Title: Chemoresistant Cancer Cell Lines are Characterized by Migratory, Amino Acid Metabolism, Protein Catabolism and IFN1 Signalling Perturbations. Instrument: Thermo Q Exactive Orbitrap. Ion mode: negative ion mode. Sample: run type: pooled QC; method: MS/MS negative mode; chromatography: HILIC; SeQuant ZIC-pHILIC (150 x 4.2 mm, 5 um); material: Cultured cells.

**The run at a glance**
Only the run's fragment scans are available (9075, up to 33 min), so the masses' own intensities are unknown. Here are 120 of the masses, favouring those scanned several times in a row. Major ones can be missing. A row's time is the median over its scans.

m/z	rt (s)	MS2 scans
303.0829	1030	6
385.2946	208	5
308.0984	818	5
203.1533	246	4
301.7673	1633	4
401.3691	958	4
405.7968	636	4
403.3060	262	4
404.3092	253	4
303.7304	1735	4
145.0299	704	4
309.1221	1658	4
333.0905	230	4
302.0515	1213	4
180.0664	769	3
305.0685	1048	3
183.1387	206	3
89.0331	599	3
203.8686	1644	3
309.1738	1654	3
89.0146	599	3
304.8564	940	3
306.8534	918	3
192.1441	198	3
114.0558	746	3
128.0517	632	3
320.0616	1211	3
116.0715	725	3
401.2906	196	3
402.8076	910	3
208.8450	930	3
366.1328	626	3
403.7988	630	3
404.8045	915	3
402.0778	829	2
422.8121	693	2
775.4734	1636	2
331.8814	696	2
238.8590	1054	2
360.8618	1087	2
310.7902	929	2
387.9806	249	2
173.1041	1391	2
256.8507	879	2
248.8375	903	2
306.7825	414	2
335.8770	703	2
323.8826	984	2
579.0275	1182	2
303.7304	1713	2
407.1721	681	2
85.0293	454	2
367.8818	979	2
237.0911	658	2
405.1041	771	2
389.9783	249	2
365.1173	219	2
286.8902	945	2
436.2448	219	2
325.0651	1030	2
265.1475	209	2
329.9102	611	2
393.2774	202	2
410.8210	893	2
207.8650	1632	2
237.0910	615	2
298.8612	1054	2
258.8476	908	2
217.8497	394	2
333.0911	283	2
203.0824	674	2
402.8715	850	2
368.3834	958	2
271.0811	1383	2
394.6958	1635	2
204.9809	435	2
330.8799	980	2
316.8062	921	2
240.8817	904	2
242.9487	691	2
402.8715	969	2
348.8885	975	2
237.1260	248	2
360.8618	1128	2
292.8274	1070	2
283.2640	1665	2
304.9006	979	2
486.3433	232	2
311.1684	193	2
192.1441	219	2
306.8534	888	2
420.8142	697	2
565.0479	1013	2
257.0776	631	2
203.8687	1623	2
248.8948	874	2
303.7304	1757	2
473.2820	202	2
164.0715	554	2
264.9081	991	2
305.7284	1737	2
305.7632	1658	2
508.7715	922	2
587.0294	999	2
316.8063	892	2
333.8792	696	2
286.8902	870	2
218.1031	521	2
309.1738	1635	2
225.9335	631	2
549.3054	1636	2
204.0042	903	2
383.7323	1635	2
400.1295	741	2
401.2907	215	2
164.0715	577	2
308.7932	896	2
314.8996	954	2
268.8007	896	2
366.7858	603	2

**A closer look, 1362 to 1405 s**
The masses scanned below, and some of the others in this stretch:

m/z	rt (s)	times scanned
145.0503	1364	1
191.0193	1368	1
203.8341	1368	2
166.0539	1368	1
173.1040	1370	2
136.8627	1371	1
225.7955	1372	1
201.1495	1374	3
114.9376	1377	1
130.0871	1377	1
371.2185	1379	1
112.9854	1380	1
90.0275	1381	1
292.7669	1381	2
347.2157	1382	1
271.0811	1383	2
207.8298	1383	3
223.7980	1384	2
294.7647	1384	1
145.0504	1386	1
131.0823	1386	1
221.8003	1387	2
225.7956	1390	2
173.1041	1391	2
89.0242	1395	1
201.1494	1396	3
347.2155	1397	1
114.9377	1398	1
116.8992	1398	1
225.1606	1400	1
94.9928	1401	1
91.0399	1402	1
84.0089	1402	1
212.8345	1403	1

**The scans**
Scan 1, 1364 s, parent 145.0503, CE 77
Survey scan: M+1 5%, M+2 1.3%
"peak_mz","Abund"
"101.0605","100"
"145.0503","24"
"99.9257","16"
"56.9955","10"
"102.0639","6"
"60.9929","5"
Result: Composition C6H9O4-; not identified further.

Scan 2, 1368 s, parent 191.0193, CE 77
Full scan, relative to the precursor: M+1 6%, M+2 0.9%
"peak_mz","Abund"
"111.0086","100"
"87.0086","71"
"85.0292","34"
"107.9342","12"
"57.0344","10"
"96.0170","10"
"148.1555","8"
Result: [M-H]- of C6H8O7; probably Citric acid, O=C(O)CC(O)(CC(=O)O)C(=O)O or a near isomer.
Ranked candidates for C6H8O7 [M-H]-: Citric acid, O=C(O)CC(O)(CC(=O)O)C(=O)O: 46% | not listed: 54%

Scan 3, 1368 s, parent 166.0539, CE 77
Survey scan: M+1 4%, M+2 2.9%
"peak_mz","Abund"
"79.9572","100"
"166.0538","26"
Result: Likely formula C5H13NO3S ([M-H]-, ion C5H12NO3S-).

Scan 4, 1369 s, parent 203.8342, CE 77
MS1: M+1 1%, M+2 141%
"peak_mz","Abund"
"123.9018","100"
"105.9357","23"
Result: Reads as inorganic or metal-containing ion.

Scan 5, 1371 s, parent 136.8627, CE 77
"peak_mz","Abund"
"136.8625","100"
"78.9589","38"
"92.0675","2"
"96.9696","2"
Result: Reads as inorganic or metal-containing ion.

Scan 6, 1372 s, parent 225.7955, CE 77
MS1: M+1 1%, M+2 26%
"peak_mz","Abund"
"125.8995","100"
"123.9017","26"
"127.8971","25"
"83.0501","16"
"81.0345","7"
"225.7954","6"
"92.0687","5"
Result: No formula scored well. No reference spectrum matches.

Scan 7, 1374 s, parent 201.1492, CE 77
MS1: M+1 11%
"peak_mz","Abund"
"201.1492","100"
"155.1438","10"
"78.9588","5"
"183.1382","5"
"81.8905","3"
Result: Composition C11H21O3-; not identified further.

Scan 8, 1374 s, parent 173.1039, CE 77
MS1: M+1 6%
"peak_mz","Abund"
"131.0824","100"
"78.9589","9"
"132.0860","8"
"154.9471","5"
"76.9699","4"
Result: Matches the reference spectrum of Arginine. Formula C6H14N4O2, ion [M-H]-, structure N=C(N)NCCCC(N)C(=O)O.

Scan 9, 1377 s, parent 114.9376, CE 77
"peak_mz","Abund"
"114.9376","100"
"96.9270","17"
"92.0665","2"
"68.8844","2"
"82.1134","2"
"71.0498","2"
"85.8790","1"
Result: Mass differences fit H2O to 96.9270. No formula scored well. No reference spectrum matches. The spectrum may be mixed.

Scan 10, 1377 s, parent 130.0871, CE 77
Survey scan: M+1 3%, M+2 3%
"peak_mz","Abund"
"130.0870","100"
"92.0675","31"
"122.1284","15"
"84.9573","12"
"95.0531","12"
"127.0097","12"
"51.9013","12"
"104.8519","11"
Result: Tentative composition C6H12NO2-.

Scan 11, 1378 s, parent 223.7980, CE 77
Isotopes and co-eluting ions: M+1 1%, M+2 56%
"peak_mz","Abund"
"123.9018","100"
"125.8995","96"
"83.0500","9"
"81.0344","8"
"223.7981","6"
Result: No formula scored well. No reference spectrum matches.

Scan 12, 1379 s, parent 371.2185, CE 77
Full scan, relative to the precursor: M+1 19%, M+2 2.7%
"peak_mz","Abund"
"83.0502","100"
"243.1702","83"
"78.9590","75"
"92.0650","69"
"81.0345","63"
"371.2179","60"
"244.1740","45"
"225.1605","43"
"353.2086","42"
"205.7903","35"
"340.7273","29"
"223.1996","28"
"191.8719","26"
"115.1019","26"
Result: Mass differences fit H2O to 353.2086, C6H10O4 to 225.1605. Tentatively O=C(O)CCCCC(=O)NCCCCCCNC(=O)CCCCC(=O)O (C18H32N2O6, [M-H]-).

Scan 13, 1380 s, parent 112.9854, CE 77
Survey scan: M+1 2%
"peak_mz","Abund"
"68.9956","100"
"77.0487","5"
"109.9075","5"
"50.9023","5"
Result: Mass differences fit CO2 to 68.9956. [M-H]- of C2HF3O2, probably Trifluoroacetic acid, O=C(O)C(F)(F)F. Likely class: Carboxylic acids and derivatives.
Ranked candidates for C2HF3O2 [M-H]-: Trifluoroacetic acid, O=C(O)C(F)(F)F: 73% | not listed: 27%

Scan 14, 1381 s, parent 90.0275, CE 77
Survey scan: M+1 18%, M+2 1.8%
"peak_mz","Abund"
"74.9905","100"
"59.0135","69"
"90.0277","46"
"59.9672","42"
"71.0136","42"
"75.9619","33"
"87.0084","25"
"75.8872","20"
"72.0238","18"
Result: No formula scored well. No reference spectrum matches.

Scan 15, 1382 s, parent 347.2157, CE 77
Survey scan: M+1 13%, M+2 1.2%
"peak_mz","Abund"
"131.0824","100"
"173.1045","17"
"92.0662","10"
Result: Composition C12H27N8O4-; not identified further.

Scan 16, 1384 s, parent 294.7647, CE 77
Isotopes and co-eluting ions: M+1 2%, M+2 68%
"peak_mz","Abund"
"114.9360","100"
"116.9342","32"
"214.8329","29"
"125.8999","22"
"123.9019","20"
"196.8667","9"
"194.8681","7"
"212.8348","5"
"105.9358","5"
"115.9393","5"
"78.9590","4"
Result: Reads as inorganic or metal-containing ion.

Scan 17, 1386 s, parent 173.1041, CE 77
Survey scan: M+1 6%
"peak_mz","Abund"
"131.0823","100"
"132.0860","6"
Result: Best structure, with high confidence: Arginine, NC(N)=NCCCC(N)C(=O)O (C6H14N4O2, [M-H]-).
Ranked candidates for C6H14N4O2 [M-H]-: Arginine, NC(N)=NCCCC(N)C(=O)O: 92% | not listed: 8%

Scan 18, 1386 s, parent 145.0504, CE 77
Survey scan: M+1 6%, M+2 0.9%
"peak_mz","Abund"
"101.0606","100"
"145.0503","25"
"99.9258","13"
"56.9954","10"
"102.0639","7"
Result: Composition C6H9O4-; not identified further.

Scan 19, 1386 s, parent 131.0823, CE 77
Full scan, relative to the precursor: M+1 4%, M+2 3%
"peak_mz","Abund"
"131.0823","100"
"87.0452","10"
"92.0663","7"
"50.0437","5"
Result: Likely formula C5H12N2O2 ([M-H]-, ion C5H11N2O2-).

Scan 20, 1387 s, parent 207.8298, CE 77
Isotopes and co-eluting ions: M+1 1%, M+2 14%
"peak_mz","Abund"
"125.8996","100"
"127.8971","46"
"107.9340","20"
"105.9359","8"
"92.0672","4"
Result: Reads as inorganic or metal-containing ion.

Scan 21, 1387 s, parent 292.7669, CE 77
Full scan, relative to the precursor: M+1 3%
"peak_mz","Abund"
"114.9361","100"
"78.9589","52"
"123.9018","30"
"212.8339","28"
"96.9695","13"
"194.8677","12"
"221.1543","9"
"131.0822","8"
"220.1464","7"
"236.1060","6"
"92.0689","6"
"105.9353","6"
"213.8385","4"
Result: Reads as inorganic or metal-containing ion.

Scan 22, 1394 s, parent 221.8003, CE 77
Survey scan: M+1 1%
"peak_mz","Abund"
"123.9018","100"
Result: Reads as inorganic or metal-containing ion.

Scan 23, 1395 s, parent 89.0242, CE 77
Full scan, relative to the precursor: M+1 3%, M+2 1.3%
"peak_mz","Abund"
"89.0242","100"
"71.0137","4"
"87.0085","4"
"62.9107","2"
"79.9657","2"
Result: Mass differences fit H2O to 71.0137. Likely formula C3H6O3 ([M-H]-, ion C3H5O3-).

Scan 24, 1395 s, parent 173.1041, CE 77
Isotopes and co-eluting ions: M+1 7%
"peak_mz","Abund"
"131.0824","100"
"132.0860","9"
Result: [M-H]-, C6H14N4O2, N=C(N)NCCCC(N)C(=O)O, Arginine [level 2]

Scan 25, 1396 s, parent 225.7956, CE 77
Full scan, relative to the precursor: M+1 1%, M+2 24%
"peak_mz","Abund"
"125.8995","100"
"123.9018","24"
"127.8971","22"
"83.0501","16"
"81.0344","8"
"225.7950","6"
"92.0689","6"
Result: No formula scored well. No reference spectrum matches.

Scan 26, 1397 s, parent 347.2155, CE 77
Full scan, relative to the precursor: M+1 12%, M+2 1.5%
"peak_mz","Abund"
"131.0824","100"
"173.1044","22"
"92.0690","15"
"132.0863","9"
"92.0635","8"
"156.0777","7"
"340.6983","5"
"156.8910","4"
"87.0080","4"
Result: Composition C12H27N8O4-; not identified further.

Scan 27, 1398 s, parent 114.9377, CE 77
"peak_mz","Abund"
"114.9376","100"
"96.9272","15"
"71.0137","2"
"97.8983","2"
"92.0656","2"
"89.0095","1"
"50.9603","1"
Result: Mass differences fit H2O to 96.9272. No formula scored well. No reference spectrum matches. The spectrum may be mixed.

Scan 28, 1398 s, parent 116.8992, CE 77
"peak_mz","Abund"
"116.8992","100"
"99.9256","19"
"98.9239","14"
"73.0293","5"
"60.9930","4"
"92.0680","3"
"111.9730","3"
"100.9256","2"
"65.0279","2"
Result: Reads as inorganic or metal-containing ion.

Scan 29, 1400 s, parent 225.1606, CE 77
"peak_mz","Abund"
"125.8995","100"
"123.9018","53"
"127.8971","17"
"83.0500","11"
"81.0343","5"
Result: No formula scored well. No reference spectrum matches. The spectrum may be mixed.

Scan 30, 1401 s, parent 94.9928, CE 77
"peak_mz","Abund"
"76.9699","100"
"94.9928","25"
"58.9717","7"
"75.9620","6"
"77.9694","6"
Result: Reads as inorganic or metal-containing ion. The spectrum may be mixed.

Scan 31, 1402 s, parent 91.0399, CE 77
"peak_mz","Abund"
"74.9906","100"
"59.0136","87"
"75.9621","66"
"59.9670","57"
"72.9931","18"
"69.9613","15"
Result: Mass differences fit CH4O to 59.0136. Tentative composition C3H7O3-. The spectrum may be mixed.

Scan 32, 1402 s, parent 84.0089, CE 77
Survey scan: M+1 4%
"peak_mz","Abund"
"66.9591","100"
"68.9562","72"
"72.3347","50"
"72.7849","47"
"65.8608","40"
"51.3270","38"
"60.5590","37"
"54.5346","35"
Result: Tentative composition C3H2NO2-.

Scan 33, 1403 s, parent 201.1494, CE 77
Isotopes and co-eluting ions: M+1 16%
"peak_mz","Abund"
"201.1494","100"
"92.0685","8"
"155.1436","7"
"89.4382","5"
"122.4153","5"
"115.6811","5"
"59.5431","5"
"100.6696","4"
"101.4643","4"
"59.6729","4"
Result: Mass differences fit CH2O2 to 155.1436. Composition C11H21O3-; not identified further. This scan alone may not settle the call.

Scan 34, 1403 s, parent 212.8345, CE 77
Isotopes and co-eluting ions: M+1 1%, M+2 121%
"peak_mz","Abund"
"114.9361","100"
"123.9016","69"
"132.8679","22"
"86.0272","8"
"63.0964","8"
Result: Reads as inorganic or metal-containing ion.

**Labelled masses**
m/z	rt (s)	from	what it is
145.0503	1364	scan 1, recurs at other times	C6H9O4- (perhaps background, or a peak's tail)
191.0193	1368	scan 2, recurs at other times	likely Citric acid or an isomer, C6H8O7 [M-H]- (perhaps background, or a peak's tail)
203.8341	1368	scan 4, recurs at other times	probably an inorganic or metal-containing ion (perhaps background, or a peak's tail)
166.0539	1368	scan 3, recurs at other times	probably C5H13NO3S [M-H]- (perhaps background, or a peak's tail)
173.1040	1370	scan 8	putatively Arginine, C6H14N4O2 [M-H]-
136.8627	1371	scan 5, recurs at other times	probably an inorganic or metal-containing ion (perhaps background, or a peak's tail)
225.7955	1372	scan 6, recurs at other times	unassigned (perhaps background, or a peak's tail)
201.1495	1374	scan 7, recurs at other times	C11H21O3- (perhaps background, or a peak's tail)
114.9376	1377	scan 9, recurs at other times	unassigned (perhaps background, or a peak's tail)
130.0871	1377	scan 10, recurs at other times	tentatively C6H12NO2- (perhaps background, or a peak's tail)
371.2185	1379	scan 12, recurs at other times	tentatively O=C(O)CCCCC(=O)NCCCCCCNC(=O)CCCCC(=O)O, C18H32N2O6 [M-H]-, usually a lab contaminant (perhaps background, or a peak's tail)
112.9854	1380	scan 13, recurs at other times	likely Trifluoroacetic acid, C2HF3O2 [M-H]-, usually a lab contaminant (perhaps background, or a peak's tail)
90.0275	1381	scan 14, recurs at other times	unassigned (perhaps background, or a peak's tail)
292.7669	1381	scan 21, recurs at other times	probably an inorganic or metal-containing ion (perhaps background, or a peak's tail)
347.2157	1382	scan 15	C12H27N8O4-
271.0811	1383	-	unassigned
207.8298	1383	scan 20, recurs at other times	probably an inorganic or metal-containing ion (perhaps background, or a peak's tail)
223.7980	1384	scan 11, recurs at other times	unassigned (perhaps background, or a peak's tail)
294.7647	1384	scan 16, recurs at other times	probably an inorganic or metal-containing ion (perhaps background, or a peak's tail)
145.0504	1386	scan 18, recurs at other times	C6H9O4- (perhaps background, or a peak's tail)
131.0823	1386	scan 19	probably C5H12N2O2 [M-H]-
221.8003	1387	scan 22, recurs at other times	probably an inorganic or metal-containing ion (perhaps background, or a peak's tail)
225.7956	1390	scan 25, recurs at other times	unassigned (perhaps background, or a peak's tail)
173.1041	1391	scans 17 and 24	Arginine, C6H14N4O2 [M-H]-
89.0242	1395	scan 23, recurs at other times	probably C3H6O3 [M-H]- (perhaps background, or a peak's tail)
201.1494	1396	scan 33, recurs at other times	probably C11H21O3- (perhaps background, or a peak's tail)
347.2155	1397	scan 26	C12H27N8O4-
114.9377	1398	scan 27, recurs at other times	unassigned (perhaps background, or a peak's tail)
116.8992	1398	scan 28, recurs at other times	probably an inorganic or metal-containing ion (perhaps background, or a peak's tail)
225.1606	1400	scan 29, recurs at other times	unassigned (perhaps background, or a peak's tail)
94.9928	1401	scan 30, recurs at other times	probably an inorganic or metal-containing ion (perhaps background, or a peak's tail)
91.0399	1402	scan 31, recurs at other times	tentatively C3H7O3- (the spectrum may be mixed) (perhaps background, or a peak's tail)
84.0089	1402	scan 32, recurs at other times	tentatively C3H2NO2- (perhaps background, or a peak's tail)
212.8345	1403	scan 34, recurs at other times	probably an inorganic or metal-containing ion (perhaps background, or a peak's tail)